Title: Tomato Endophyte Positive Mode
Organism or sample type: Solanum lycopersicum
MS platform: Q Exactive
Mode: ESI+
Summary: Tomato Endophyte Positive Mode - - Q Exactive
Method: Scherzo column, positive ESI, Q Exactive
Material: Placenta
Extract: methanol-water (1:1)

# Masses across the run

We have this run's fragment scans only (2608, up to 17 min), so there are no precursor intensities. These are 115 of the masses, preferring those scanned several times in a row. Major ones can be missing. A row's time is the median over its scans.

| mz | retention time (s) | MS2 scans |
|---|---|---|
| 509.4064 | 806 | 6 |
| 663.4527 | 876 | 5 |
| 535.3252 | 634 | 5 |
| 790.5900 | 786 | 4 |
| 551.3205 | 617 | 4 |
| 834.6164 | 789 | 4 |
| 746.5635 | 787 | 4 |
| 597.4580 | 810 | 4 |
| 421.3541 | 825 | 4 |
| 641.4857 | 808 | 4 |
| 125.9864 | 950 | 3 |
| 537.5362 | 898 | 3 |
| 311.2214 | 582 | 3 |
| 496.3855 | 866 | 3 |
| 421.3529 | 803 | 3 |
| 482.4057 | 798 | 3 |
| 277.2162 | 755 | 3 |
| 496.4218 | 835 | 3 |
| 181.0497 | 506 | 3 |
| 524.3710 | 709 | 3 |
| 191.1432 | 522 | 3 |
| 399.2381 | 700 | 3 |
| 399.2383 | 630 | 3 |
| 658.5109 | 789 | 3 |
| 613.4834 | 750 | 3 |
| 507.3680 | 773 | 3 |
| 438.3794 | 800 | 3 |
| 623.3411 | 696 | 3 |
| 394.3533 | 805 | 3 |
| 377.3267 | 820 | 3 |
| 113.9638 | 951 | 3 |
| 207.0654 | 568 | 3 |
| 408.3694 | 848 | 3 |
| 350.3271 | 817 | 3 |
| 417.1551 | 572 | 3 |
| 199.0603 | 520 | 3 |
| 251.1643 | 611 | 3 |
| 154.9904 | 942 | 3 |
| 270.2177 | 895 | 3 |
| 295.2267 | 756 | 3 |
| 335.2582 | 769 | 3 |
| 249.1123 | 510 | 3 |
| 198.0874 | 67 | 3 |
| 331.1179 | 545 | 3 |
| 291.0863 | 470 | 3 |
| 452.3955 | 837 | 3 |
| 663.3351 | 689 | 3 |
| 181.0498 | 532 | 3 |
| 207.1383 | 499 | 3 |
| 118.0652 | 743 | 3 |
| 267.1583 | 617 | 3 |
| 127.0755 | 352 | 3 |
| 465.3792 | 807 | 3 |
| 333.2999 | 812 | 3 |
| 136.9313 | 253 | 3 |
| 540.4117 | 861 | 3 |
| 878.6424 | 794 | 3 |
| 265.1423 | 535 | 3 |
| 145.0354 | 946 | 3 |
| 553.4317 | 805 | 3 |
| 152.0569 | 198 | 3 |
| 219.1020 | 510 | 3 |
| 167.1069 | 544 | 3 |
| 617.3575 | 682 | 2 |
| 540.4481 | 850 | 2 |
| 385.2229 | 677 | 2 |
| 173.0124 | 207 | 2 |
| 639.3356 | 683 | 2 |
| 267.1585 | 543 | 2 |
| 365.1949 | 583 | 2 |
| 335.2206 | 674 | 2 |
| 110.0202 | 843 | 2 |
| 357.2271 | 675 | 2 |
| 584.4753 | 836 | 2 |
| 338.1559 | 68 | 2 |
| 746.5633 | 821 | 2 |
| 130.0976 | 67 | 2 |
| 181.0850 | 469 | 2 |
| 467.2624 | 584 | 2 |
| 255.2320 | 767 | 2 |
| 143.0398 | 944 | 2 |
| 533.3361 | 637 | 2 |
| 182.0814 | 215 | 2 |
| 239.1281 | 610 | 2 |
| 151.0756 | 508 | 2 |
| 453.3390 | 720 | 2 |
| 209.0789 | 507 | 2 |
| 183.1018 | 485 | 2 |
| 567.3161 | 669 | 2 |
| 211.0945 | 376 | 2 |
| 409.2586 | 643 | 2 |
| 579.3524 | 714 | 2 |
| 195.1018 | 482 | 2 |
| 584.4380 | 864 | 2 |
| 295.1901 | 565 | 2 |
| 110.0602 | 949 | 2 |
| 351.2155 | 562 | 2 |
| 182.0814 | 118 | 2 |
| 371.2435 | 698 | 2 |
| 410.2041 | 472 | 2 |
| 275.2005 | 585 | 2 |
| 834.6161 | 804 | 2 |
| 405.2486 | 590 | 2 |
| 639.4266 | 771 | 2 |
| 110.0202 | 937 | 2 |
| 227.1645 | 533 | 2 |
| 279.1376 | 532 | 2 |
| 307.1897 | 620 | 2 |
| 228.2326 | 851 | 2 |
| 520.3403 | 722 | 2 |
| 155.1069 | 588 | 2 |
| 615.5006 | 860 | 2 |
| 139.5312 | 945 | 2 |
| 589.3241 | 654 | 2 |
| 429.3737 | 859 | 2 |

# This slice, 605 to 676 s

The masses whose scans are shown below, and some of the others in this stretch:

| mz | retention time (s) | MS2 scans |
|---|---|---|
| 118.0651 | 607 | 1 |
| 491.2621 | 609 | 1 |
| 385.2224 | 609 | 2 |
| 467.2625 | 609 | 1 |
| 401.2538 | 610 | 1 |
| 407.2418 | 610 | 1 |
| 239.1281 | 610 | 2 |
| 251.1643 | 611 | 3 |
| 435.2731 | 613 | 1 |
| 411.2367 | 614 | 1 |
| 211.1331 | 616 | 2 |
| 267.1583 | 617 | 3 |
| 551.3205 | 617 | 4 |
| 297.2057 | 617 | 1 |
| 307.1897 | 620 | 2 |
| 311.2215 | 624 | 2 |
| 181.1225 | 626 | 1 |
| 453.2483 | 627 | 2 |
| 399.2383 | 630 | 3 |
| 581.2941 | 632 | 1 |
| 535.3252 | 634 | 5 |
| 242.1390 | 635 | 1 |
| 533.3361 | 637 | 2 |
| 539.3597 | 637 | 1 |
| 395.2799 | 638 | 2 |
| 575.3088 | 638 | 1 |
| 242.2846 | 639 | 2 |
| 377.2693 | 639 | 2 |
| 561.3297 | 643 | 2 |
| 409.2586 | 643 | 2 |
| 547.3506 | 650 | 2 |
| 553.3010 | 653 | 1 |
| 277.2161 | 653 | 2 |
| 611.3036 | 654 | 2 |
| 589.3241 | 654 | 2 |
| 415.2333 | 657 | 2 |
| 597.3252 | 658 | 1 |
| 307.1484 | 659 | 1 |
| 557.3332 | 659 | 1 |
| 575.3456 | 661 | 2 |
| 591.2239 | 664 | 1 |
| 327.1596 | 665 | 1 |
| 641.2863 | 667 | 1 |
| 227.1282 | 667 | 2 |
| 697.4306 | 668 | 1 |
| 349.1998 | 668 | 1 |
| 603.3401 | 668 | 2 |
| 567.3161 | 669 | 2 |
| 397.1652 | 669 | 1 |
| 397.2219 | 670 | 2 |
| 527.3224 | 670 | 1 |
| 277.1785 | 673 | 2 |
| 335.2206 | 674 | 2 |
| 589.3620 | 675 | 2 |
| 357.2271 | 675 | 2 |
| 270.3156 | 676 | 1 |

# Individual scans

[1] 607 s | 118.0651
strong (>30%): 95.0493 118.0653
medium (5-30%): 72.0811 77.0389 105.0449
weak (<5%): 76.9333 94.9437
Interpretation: Ion formula probably C8H8N+.

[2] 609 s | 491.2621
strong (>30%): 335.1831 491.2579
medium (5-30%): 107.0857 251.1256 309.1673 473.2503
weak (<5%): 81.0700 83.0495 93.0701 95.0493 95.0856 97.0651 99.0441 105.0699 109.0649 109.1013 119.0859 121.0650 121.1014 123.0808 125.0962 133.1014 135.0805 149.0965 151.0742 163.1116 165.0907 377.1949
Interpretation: Formula candidates: C25H40NaO8+ 0.63. If right, neutral C25H40O8, [M+Na]+. If C25H40NaO8+: assigned ions: 473.2503 C25H38NaO7+, 335.1831 C17H28NaO5+, 309.1673 C15H26NaO5+, 251.1256 C12H20NaO4+, 165.0907 C10H13O2+, 163.1116 C11H15O+, 151.0742 C7H12NaO2+, 149.0965 C10H13O+, 135.0805 C9H11O+, 133.1014 C10H13+, 125.0962 C8H13O+, 123.0808 C8H11O+, 121.1014 C9H13+, 121.0650 C8H9O+, 119.0859 C9H11+, 109.1013 C8H13+, 109.0649 C7H9O+, 107.0857 C8H11+, 105.0699 C8H9+, 99.0441 C5H7O2+, 97.0651 C6H9O+, 95.0856 C7H11+, 95.0493 C6H7O+, 93.0701 C7H9+, 83.0495 C5H7O+, 81.0700 C6H9+.

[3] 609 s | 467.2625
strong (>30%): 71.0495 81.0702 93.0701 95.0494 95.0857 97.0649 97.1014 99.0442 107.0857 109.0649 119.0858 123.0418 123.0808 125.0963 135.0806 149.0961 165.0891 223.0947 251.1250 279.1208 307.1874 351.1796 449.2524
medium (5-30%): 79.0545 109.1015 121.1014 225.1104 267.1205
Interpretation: Mass differences fit H2O to 449.2524. Formula candidates: C23H40NaO8+ 0.59. If right, neutral C23H40O8, [M+Na]+. If C23H40NaO8+: assigned ions: 449.2524 C23H38NaO7+, 351.1796 C17H28NaO6+, 307.1874 C16H28NaO4+, 279.1208 C13H20NaO5+, 267.1205 C12H20NaO5+, 251.1250 C12H20NaO4+, 225.1104 C10H18NaO4+, 223.0947 C10H16NaO4+, 165.0891 C8H14NaO2+, 149.0961 C10H13O+, 135.0806 C9H11O+, 125.0963 C8H13O+, 123.0808 C8H11O+, 123.0418 C5H8NaO2+, 121.1014 C9H13+, 119.0858 C9H11+, 109.1015 C8H13+, 109.0649 C7H9O+, 107.0857 C8H11+, 99.0442 C5H7O2+, 97.1014 C7H13+, 97.0649 C6H9O+, 95.0857 C7H11+, 95.0494 C6H7O+, 93.0701 C7H9+, 81.0702 C6H9+, 79.0545 C6H7+, 71.0495 C4H7O+.

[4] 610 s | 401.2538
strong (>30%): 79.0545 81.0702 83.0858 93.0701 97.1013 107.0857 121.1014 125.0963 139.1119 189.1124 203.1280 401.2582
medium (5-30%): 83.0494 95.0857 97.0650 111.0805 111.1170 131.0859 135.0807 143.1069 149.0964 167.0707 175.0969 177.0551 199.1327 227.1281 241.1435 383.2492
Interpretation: Formula candidates: C21H37O7+ 0.88. If right, neutral C21H36O7, [M+H]+. If C21H37O7+: assigned product ions: 241.1435 C13H21O4+, 227.1281 C12H19O4+, 203.1280 C10H19O4+, 199.1327 C11H19O3+, 189.1124 C9H17O4+, 177.0551 C10H9O3+, 175.0969 C8H15O4+, 167.0707 C9H11O3+, 149.0964 C10H13O+, 143.1069 C8H15O2+, 139.1119 C9H15O+, 135.0807 C9H11O+, 131.0859 C10H11+, 125.0963 C8H13O+, 121.1014 C9H13+, 111.1170 C8H15+, 111.0805 C7H11O+, 107.0857 C8H11+, 97.1013 C7H13+, 97.0650 C6H9O+, 95.0857 C7H11+, 93.0701 C7H9+, 83.0858 C6H11+, 83.0494 C5H7O+, 81.0702 C6H9+, 79.0545 C6H7+. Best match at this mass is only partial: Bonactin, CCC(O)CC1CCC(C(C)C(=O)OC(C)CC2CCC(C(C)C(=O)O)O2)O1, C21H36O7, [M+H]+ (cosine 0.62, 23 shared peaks).

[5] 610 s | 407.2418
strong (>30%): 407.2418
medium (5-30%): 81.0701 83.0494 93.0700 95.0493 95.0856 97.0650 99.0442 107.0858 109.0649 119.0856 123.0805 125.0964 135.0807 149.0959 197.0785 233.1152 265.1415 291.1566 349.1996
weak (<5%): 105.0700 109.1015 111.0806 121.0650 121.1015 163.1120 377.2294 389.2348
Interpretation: Ion formula probably C21H36NaO6+. This ion alone may not settle the call.
Fragment ions:
  m/z 81.0701 C6H9+
  m/z 83.0494 C5H7O+
  m/z 93.0700 C7H9+
  m/z 95.0493 C6H7O+
  m/z 95.0856 C7H11+
  m/z 97.0650 C6H9O+
  m/z 99.0442 C5H7O2+
  m/z 105.0700 C8H9+
  m/z 107.0858 C8H11+
  m/z 109.0649 C7H9O+
  m/z 109.1015 C8H13+
  m/z 111.0806 C7H11O+
  m/z 119.0856 C9H11+
  m/z 121.0650 C8H9O+
  m/z 121.1015 C9H13+
  m/z 123.0805 C8H11O+
  m/z 125.0964 C8H13O+
  m/z 135.0807 C9H11O+
  m/z 149.0959 C10H13O+
  m/z 163.1120 C11H15O+
  m/z 197.0785 C8H14NaO4+
  m/z 233.1152 C12H18NaO3+
  m/z 265.1415 C13H22NaO4+
  m/z 291.1566 C15H24NaO4+
  m/z 349.1996 C18H30NaO5+ loss of C3H6O
  m/z 377.2294 C20H34NaO5+ loss of CH2O
  m/z 407.2418 C21H36NaO6+ precursor

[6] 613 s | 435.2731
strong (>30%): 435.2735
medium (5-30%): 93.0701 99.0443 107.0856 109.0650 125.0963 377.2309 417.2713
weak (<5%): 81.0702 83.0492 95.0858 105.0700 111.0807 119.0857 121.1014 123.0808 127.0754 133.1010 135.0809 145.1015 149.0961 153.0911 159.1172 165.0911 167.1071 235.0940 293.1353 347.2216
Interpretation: Ion formula probably C25H39O6+. A better scan would help confirm this.
Fragment ions:
  m/z 81.0702 C6H9+
  m/z 83.0492 C5H7O+
  m/z 93.0701 C7H9+
  m/z 95.0858 C7H11+
  m/z 99.0443 C5H7O2+
  m/z 105.0700 C8H9+
  m/z 107.0856 C8H11+
  m/z 109.0650 C7H9O+
  m/z 111.0807 C7H11O+
  m/z 119.0857 C9H11+
  m/z 121.1014 C9H13+
  m/z 123.0808 C8H11O+
  m/z 125.0963 C8H13O+
  m/z 127.0754 C7H11O2+
  m/z 133.1010 C10H13+
  m/z 135.0809 C9H11O+
  m/z 145.1015 C11H13+
  m/z 149.0961 C10H13O+
  m/z 153.0911 C9H13O2+
  m/z 159.1172 C12H15+
  m/z 165.0911 C10H13O2+
  m/z 167.1071 C10H15O2+
  m/z 347.2216 C21H31O4+ loss of C4H8O2
  m/z 435.2735 C25H39O6+ precursor

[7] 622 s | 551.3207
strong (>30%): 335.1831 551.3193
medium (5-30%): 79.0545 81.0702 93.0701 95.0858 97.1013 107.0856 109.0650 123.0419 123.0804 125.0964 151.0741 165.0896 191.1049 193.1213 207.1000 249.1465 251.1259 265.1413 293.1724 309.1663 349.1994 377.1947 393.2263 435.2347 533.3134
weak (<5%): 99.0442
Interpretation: Ion formula probably C28H48NaO9+.
Fragment ions:
  m/z 79.0545 C6H7+
  m/z 81.0702 C6H9+
  m/z 93.0701 C7H9+
  m/z 95.0858 C7H11+
  m/z 97.1013 C7H13+
  m/z 99.0442 C5H7O2+
  m/z 107.0856 C8H11+
  m/z 109.0650 C7H9O+
  m/z 123.0419 C5H8NaO2+
  m/z 123.0804 C8H11O+
  m/z 125.0964 C8H13O+
  m/z 151.0741 C7H12NaO2+
  m/z 165.0896 C8H14NaO2+
  m/z 191.1049 C10H16NaO2+
  m/z 207.1000 C10H16NaO3+
  m/z 249.1465 C13H22NaO3+
  m/z 251.1259 C12H20NaO4+
  m/z 265.1413 C13H22NaO4+
  m/z 293.1724 C15H26NaO4+
  m/z 335.1831 C17H28NaO5+
  m/z 349.1994 C18H30NaO5+
  m/z 377.1947 C19H30NaO6+
  m/z 435.2347 C22H36NaO7+
  m/z 551.3193 C28H48NaO9+ precursor

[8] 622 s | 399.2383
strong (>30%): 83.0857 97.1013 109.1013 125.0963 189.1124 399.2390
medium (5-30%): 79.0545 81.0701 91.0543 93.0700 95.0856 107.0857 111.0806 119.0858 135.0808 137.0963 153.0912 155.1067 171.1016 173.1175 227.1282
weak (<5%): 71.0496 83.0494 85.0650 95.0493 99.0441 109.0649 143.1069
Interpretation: C21H35O7+; most likely C21H34O7 as [M+H]+. No structure assigned.
Fragment ions:
  m/z 71.0496 C4H7O+
  m/z 79.0545 C6H7+
  m/z 81.0701 C6H9+
  m/z 83.0857 C6H11+
  m/z 85.0650 C5H9O+
  m/z 91.0543 C7H7+
  m/z 93.0700 C7H9+
  m/z 95.0856 C7H11+
  m/z 97.1013 C7H13+
  m/z 107.0857 C8H11+
  m/z 109.1013 C8H13+
  m/z 111.0806 C7H11O+
  m/z 119.0858 C9H11+
  m/z 125.0963 C8H13O+
  m/z 135.0808 C9H11O+
  m/z 137.0963 C9H13O+
  m/z 143.1069 C8H15O2+
  m/z 153.0912 C9H13O2+
  m/z 155.1067 C9H15O2+
  m/z 171.1016 C9H15O3+
  m/z 173.1175 C9H17O3+
  m/z 189.1124 C9H17O4+
  m/z 227.1282 C12H19O4+
  m/z 399.2390 C21H35O7+ precursor

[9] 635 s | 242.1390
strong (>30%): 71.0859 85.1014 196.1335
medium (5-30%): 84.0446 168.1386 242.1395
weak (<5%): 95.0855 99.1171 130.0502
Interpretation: [M+H]+ of C12H19NO4, probably CCC(C)(C)C(=O)C(=O)N1CCCC1C(=O)O. Likely class: Carboxylic acids and derivatives.
Fragment ions:
  m/z 71.0859 C5H11+ (*C(C)(C)CC)
  m/z 84.0446 C4H6NO+
  m/z 85.1014 C6H13+
  m/z 130.0502 C5H8NO3+
  m/z 168.1386 C10H18NO+ loss of C2H2O3
  m/z 196.1335 C11H18NO2+ loss of CH2O2
  m/z 242.1395 C12H20NO4+ precursor
Structure candidates for C12H19NO4 [M+H]+, most likely first:
  84% CCC(C)(C)C(=O)C(=O)N1CCCC1C(=O)O
  16% not listed

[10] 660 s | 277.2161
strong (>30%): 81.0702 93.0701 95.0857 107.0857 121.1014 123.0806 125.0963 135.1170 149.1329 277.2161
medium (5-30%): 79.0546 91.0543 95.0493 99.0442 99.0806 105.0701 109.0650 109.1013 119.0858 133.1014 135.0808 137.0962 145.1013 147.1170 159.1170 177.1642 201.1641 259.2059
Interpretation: The ion is C18H29O2+. Likely class: Prenol lipids.
Fragment ions:
  m/z 79.0546 C6H7+
  m/z 81.0702 C6H9+
  m/z 91.0543 C7H7+
  m/z 93.0701 C7H9+
  m/z 95.0493 C6H7O+
  m/z 95.0857 C7H11+
  m/z 99.0442 C5H7O2+
  m/z 99.0806 C6H11O+
  m/z 105.0701 C8H9+
  m/z 107.0857 C8H11+
  m/z 109.0650 C7H9O+
  m/z 109.1013 C8H13+
  m/z 119.0858 C9H11+
  m/z 121.1014 C9H13+
  m/z 123.0806 C8H11O+
  m/z 125.0963 C8H13O+
  m/z 133.1014 C10H13+
  m/z 135.0808 C9H11O+
  m/z 135.1170 C10H15+
  m/z 137.0962 C9H13O+
  m/z 145.1013 C11H13+
  m/z 147.1170 C11H15+
  m/z 149.1329 C11H17+
  m/z 159.1170 C12H15+
  m/z 177.1642 C13H21+
  m/z 201.1641 C15H21+ loss of C3H8O2
  m/z 259.2059 C18H27O+ loss of H2O
  m/z 277.2161 C18H29O2+ precursor

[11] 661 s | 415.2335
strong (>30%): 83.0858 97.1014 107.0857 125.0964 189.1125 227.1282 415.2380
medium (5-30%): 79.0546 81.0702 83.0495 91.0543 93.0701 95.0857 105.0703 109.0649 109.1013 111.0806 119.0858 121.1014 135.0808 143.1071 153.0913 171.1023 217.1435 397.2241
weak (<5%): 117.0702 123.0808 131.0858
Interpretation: The ion is C21H35O8+.
Fragment ions:
  m/z 79.0546 C6H7+
  m/z 81.0702 C6H9+
  m/z 83.0495 C5H7O+
  m/z 83.0858 C6H11+
  m/z 91.0543 C7H7+
  m/z 93.0701 C7H9+
  m/z 95.0857 C7H11+
  m/z 97.1014 C7H13+
  m/z 105.0703 C8H9+
  m/z 107.0857 C8H11+
  m/z 109.0649 C7H9O+
  m/z 109.1013 C8H13+
  m/z 111.0806 C7H11O+
  m/z 117.0702 C9H9+
  m/z 119.0858 C9H11+
  m/z 121.1014 C9H13+
  m/z 123.0808 C8H11O+
  m/z 125.0964 C8H13O+
  m/z 135.0808 C9H11O+
  m/z 143.1071 C8H15O2+
  m/z 153.0913 C9H13O2+
  m/z 171.1023 C9H15O3+
  m/z 189.1125 C9H17O4+
  m/z 217.1435 C11H21O4+
  m/z 227.1282 C12H19O4+
  m/z 397.2241 C21H33O7+ loss of H2O
  m/z 415.2380 C21H35O8+ precursor

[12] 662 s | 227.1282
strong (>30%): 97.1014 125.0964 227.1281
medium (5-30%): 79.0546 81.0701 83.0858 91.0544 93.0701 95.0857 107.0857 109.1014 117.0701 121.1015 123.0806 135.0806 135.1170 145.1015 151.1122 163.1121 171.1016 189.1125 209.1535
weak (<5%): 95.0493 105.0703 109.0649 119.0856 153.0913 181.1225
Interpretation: The ion is C12H19O4+.
Fragment ions:
  m/z 79.0546 C6H7+
  m/z 81.0701 C6H9+
  m/z 83.0858 C6H11+
  m/z 91.0544 C7H7+
  m/z 93.0701 C7H9+
  m/z 95.0493 C6H7O+
  m/z 95.0857 C7H11+
  m/z 97.1014 C7H13+
  m/z 105.0703 C8H9+
  m/z 107.0857 C8H11+
  m/z 109.0649 C7H9O+
  m/z 109.1014 C8H13+
  m/z 117.0701 C9H9+
  m/z 119.0856 C9H11+
  m/z 121.1015 C9H13+
  m/z 123.0806 C8H11O+
  m/z 125.0964 C8H13O+
  m/z 135.0806 C9H11O+ loss of C3H8O3
  m/z 135.1170 C10H15+ loss of C2H4O4
  m/z 145.1015 C11H13+
  m/z 151.1122 C10H15O+ loss of C2H4O3
  m/z 153.0913 C9H13O2+ loss of C3H6O2
  m/z 163.1121 C11H15O+ loss of CH2O2 + H2O
  m/z 171.1016 C9H15O3+ loss of C3H4O
  m/z 181.1225 C11H17O2+ loss of CH2O2
  m/z 189.1125 C9H17O4+ loss of C3H2
  m/z 227.1281 C12H19O4+ precursor

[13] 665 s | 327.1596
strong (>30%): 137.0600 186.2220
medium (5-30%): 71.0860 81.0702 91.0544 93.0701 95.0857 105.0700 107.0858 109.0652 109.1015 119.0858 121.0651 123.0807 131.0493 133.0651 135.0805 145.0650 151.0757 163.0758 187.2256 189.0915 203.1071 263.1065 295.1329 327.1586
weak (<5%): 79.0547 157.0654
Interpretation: The ion is C20H23O4+.
Fragment ions:
  m/z 71.0860 C5H11+
  m/z 79.0547 C6H7+
  m/z 81.0702 C6H9+
  m/z 91.0544 C7H7+
  m/z 93.0701 C7H9+
  m/z 95.0857 C7H11+
  m/z 105.0700 C8H9+
  m/z 107.0858 C8H11+
  m/z 109.0652 C7H9O+
  m/z 109.1015 C8H13+
  m/z 119.0858 C9H11+
  m/z 121.0651 C8H9O+
  m/z 123.0807 C8H11O+
  m/z 131.0493 C9H7O+
  m/z 133.0651 C9H9O+
  m/z 135.0805 C9H11O+
  m/z 137.0600 C8H9O2+
  m/z 145.0650 C10H9O+
  m/z 151.0757 C9H11O2+
  m/z 157.0654 C11H9O+
  m/z 163.0758 C10H11O2+
  m/z 189.0915 C12H13O2+
  m/z 203.1071 C13H15O2+
  m/z 263.1065 C18H15O2+
  m/z 295.1329 C19H19O3+ loss of CH4O
  m/z 327.1586 C20H23O4+ precursor

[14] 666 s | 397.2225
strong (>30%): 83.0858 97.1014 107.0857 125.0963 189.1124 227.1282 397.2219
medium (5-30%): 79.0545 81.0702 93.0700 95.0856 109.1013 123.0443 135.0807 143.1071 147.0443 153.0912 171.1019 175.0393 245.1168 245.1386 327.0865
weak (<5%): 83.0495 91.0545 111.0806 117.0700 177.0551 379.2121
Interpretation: Ion formula probably C21H33O7+. This ion alone may not settle the call.
Fragment ions:
  m/z 79.0545 C6H7+
  m/z 81.0702 C6H9+
  m/z 83.0495 C5H7O+
  m/z 83.0858 C6H11+
  m/z 91.0545 C7H7+
  m/z 93.0700 C7H9+
  m/z 95.0856 C7H11+
  m/z 97.1014 C7H13+
  m/z 107.0857 C8H11+
  m/z 109.1013 C8H13+
  m/z 117.0700 C9H9+
  m/z 123.0443 C7H7O2+
  m/z 125.0963 C8H13O+
  m/z 135.0807 C9H11O+
  m/z 143.1071 C8H15O2+
  m/z 147.0443 C9H7O2+
  m/z 153.0912 C9H13O2+
  m/z 171.1019 C9H15O3+
  m/z 175.0393 C10H7O3+
  m/z 189.1124 C9H17O4+
  m/z 227.1282 C12H19O4+
  m/z 245.1386 C12H21O5+
  m/z 397.2219 C21H33O7+ precursor

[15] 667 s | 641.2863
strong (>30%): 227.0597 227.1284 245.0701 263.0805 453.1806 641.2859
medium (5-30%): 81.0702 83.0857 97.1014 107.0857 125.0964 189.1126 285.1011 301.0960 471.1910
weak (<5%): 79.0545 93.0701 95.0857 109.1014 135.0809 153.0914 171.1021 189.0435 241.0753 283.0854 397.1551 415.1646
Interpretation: Small ions: 125.0964 C8H13O+, 107.0857 C8H11+, 97.1014 C7H13+, 83.0857 C6H11+, 81.0702 C6H9+. Formula candidates: C28H51O12P2+ 0.13.

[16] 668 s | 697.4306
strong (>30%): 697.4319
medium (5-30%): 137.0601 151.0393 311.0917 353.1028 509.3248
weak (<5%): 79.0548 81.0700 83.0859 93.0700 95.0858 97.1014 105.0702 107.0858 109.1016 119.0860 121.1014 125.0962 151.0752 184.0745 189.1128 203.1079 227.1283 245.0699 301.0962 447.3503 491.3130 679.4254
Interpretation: Small ions: 125.0962 C8H13O+, 121.1014 C9H13+, 119.0860 C9H11+, 109.1016 C8H13+, 107.0858 C8H11+, 105.0702 C8H9+, 97.1014 C7H13+, 95.0858 C7H11+, 93.0700 C7H9+, 83.0859 C6H11+, 81.0700 C6H9+, 79.0548 C6H7+.

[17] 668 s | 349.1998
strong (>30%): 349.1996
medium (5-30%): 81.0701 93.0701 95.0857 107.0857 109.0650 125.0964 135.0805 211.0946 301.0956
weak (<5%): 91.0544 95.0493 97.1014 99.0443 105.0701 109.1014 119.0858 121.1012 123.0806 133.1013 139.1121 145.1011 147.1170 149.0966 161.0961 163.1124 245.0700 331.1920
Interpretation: Ion formula probably C20H29O5+. Possibly formed in the source.
Fragment ions:
  m/z 81.0701 C6H9+
  m/z 91.0544 C7H7+
  m/z 93.0701 C7H9+
  m/z 95.0493 C6H7O+
  m/z 95.0857 C7H11+
  m/z 97.1014 C7H13+
  m/z 99.0443 C5H7O2+
  m/z 105.0701 C8H9+
  m/z 107.0857 C8H11+
  m/z 109.0650 C7H9O+
  m/z 109.1014 C8H13+
  m/z 119.0858 C9H11+
  m/z 121.1012 C9H13+
  m/z 123.0806 C8H11O+
  m/z 125.0964 C8H13O+
  m/z 133.1013 C10H13+
  m/z 135.0805 C9H11O+
  m/z 139.1121 C9H15O+
  m/z 145.1011 C11H13+
  m/z 147.1170 C11H15+
  m/z 149.0966 C10H13O+
  m/z 161.0961 C11H13O+
  m/z 163.1124 C11H15O+
  m/z 331.1920 C20H27O4+ loss of H2O
  m/z 349.1996 C20H29O5+ precursor

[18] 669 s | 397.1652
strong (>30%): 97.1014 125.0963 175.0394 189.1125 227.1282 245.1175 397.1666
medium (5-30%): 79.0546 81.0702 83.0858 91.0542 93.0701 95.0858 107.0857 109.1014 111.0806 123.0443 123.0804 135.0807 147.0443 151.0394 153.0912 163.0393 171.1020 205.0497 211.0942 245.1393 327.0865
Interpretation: Ion formula probably C23H25O6+.
Fragment ions:
  m/z 79.0546 C6H7+
  m/z 81.0702 C6H9+
  m/z 83.0858 C6H11+
  m/z 91.0542 C7H7+
  m/z 93.0701 C7H9+
  m/z 95.0858 C7H11+
  m/z 97.1014 C7H13+
  m/z 107.0857 C8H11+
  m/z 109.1014 C8H13+
  m/z 111.0806 C7H11O+
  m/z 123.0443 C7H7O2+
  m/z 123.0804 C8H11O+
  m/z 125.0963 C8H13O+
  m/z 135.0807 C9H11O+
  m/z 147.0443 C9H7O2+
  m/z 151.0394 C8H7O3+
  m/z 153.0912 C9H13O2+
  m/z 163.0393 C9H7O3+
  m/z 171.1020 C9H15O3+
  m/z 175.0394 C10H7O3+
  m/z 189.1125 C9H17O4+
  m/z 205.0497 C11H9O4+
  m/z 227.1282 C12H19O4+
  m/z 245.1175 C15H17O3+
  m/z 327.0865 C18H15O6+ loss of C5H10
  m/z 397.1666 C23H25O6+ precursor

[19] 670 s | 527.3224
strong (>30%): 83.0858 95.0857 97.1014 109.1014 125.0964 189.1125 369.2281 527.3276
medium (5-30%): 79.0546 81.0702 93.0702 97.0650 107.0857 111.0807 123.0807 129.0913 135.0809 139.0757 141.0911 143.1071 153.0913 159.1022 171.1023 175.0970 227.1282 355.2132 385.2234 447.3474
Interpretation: Formula candidates: C28H47O9+ 0.81. If C28H47O9+: peaks explained: 385.2234 C20H33O7+, 369.2281 C20H33O6+, 355.2132 C19H31O6+, 227.1282 C12H19O4+, 189.1125 C9H17O4+, 175.0970 C8H15O4+, 171.1023 C9H15O3+, 159.1022 C8H15O3+, 153.0913 C9H13O2+, 143.1071 C8H15O2+, 141.0911 C8H13O2+, 139.0757 C8H11O2+, 135.0809 C9H11O+, 129.0913 C7H13O2+, 125.0964 C8H13O+, 123.0807 C8H11O+, 111.0807 C7H11O+, 109.1014 C8H13+, 107.0857 C8H11+, 97.1014 C7H13+, 97.0650 C6H9O+, 95.0857 C7H11+, 93.0702 C7H9+, 83.0858 C6H11+, 81.0702 C6H9+, 79.0546 C6H7+.

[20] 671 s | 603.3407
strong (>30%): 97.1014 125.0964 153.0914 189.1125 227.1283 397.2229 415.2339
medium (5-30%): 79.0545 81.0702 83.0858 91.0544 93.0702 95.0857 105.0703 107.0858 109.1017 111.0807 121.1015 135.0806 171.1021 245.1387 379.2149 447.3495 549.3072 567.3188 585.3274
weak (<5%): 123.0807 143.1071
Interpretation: Ion formula probably C30H51O12+.
Fragment ions:
  m/z 79.0545 C6H7+
  m/z 81.0702 C6H9+
  m/z 83.0858 C6H11+
  m/z 91.0544 C7H7+
  m/z 93.0702 C7H9+
  m/z 95.0857 C7H11+
  m/z 97.1014 C7H13+
  m/z 105.0703 C8H9+
  m/z 107.0858 C8H11+
  m/z 109.1017 C8H13+
  m/z 111.0807 C7H11O+
  m/z 121.1015 C9H13+
  m/z 123.0807 C8H11O+
  m/z 125.0964 C8H13O+
  m/z 135.0806 C9H11O+
  m/z 143.1071 C8H15O2+
  m/z 153.0914 C9H13O2+
  m/z 171.1021 C9H15O3+
  m/z 189.1125 C9H17O4+
  m/z 227.1283 C12H19O4+
  m/z 245.1387 C12H21O5+
  m/z 397.2229 C21H33O7+
  m/z 415.2339 C21H35O8+
  m/z 447.3495 C28H47O4+
  m/z 549.3072 C30H45O9+ loss of 3 H2O
  m/z 567.3188 C30H47O10+ loss of 2 H2O
  m/z 585.3274 C30H49O11+ loss of H2O

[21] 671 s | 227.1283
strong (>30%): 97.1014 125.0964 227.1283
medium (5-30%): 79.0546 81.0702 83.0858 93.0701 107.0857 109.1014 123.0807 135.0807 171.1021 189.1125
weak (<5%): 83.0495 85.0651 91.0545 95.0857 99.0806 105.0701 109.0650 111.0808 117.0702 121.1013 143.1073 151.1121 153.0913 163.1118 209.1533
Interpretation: The ion is C12H19O4+.
Fragment ions:
  m/z 79.0546 C6H7+
  m/z 81.0702 C6H9+
  m/z 83.0495 C5H7O+
  m/z 83.0858 C6H11+
  m/z 85.0651 C5H9O+
  m/z 91.0545 C7H7+
  m/z 93.0701 C7H9+
  m/z 95.0857 C7H11+
  m/z 97.1014 C7H13+
  m/z 99.0806 C6H11O+
  m/z 105.0701 C8H9+
  m/z 107.0857 C8H11+
  m/z 109.0650 C7H9O+
  m/z 109.1014 C8H13+
  m/z 111.0808 C7H11O+
  m/z 117.0702 C9H9+
  m/z 121.1013 C9H13+
  m/z 123.0807 C8H11O+
  m/z 125.0964 C8H13O+
  m/z 135.0807 C9H11O+ loss of C3H8O3
  m/z 143.1073 C8H15O2+ loss of C4H4O2
  m/z 151.1121 C10H15O+ loss of C2H4O3
  m/z 153.0913 C9H13O2+ loss of C3H6O2
  m/z 163.1118 C11H15O+ loss of CH2O2 + H2O
  m/z 171.1021 C9H15O3+ loss of C3H4O
  m/z 189.1125 C9H17O4+ loss of C3H2
  m/z 227.1283 C12H19O4+ precursor

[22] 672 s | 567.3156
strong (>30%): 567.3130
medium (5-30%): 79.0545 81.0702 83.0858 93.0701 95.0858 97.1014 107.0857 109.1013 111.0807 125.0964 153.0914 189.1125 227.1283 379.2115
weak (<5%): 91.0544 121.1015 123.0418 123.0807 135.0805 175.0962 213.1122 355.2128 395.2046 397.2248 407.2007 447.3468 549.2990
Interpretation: Small ions: 135.0805 C9H11O+, 125.0964 C8H13O+, 123.0807 C8H11O+, 121.1015 C9H13+, 111.0807 C7H11O+, 109.1013 C8H13+, 107.0857 C8H11+, 97.1014 C7H13+, 95.0858 C7H11+, 93.0701 C7H9+, 91.0544 C7H7+, 83.0858 C6H11+, 81.0702 C6H9+, 79.0545 C6H7+. Formula candidates: C30H47O10+ 0.41.

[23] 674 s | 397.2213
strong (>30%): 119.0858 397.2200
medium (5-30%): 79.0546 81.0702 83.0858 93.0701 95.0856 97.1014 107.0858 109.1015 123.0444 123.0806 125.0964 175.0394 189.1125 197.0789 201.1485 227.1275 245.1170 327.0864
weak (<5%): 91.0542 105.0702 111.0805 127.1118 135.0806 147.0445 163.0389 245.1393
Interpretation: Small ions: 135.0806 C9H11O+, 127.1118 C8H15O+, 125.0964 C8H13O+, 123.0806 C8H11O+, 123.0444 C7H7O2+, 119.0858 C9H11+, 111.0805 C7H11O+, 109.1015 C8H13+, 107.0858 C8H11+, 105.0702 C8H9+, 97.1014 C7H13+, 95.0856 C7H11+, 93.0701 C7H9+, 91.0542 C7H7+, 83.0858 C6H11+, 81.0702 C6H9+, 79.0546 C6H7+. Formula candidates: C21H33O7+ 0.18.

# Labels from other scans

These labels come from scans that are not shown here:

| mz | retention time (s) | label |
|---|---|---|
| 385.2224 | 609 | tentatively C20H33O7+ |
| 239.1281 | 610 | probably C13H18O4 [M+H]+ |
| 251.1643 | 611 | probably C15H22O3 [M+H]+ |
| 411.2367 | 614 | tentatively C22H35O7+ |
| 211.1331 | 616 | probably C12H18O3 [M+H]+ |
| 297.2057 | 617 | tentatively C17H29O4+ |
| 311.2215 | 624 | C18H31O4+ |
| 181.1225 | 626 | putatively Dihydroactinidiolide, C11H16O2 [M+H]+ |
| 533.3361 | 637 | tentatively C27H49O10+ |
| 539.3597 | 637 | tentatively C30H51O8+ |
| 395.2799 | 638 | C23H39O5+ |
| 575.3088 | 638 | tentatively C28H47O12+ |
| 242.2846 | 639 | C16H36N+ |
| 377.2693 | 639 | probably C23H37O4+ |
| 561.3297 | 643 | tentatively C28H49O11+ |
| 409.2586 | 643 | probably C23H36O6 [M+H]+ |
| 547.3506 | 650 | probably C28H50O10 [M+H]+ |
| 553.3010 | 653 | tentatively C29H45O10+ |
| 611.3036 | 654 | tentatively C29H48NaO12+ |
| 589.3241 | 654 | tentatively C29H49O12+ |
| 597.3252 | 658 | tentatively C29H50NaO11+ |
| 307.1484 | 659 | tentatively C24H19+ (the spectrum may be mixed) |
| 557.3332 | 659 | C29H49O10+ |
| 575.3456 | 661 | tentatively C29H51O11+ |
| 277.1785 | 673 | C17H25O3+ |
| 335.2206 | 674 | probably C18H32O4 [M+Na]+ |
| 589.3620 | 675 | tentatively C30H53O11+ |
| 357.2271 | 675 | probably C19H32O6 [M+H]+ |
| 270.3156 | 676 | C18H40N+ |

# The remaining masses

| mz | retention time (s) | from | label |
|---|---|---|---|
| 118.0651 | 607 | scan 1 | tentatively C8H8N+ |
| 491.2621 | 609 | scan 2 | unknown |
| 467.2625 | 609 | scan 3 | unknown |
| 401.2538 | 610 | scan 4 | unknown |
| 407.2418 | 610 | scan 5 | tentatively C21H36NaO6+ |
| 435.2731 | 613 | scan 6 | tentatively C25H39O6+ |
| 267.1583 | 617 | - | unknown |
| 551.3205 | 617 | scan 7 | tentatively C28H48NaO9+ |
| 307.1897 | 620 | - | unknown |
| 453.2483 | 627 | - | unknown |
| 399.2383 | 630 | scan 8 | probably C21H34O7 [M+H]+ |
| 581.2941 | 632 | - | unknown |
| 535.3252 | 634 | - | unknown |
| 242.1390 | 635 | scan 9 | likely CCC(C)(C)C(=O)C(=O)N1CCCC1C(=O)O, C12H19NO4 [M+H]+ |
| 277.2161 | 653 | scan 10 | C18H29O2+ |
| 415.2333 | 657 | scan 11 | C21H35O8+ |
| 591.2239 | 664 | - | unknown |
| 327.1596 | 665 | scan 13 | C20H23O4+ |
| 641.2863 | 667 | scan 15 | unknown |
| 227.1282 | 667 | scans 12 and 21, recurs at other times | C12H19O4+ (perhaps background, or a peak's tail) |
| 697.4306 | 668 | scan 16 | unknown |
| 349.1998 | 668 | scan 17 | tentatively C20H29O5+ |
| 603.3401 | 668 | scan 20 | tentatively C30H51O12+ |
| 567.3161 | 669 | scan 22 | unknown |
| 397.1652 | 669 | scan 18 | tentatively C23H25O6+ |
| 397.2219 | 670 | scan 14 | tentatively C21H33O7+ |
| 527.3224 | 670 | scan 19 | unknown |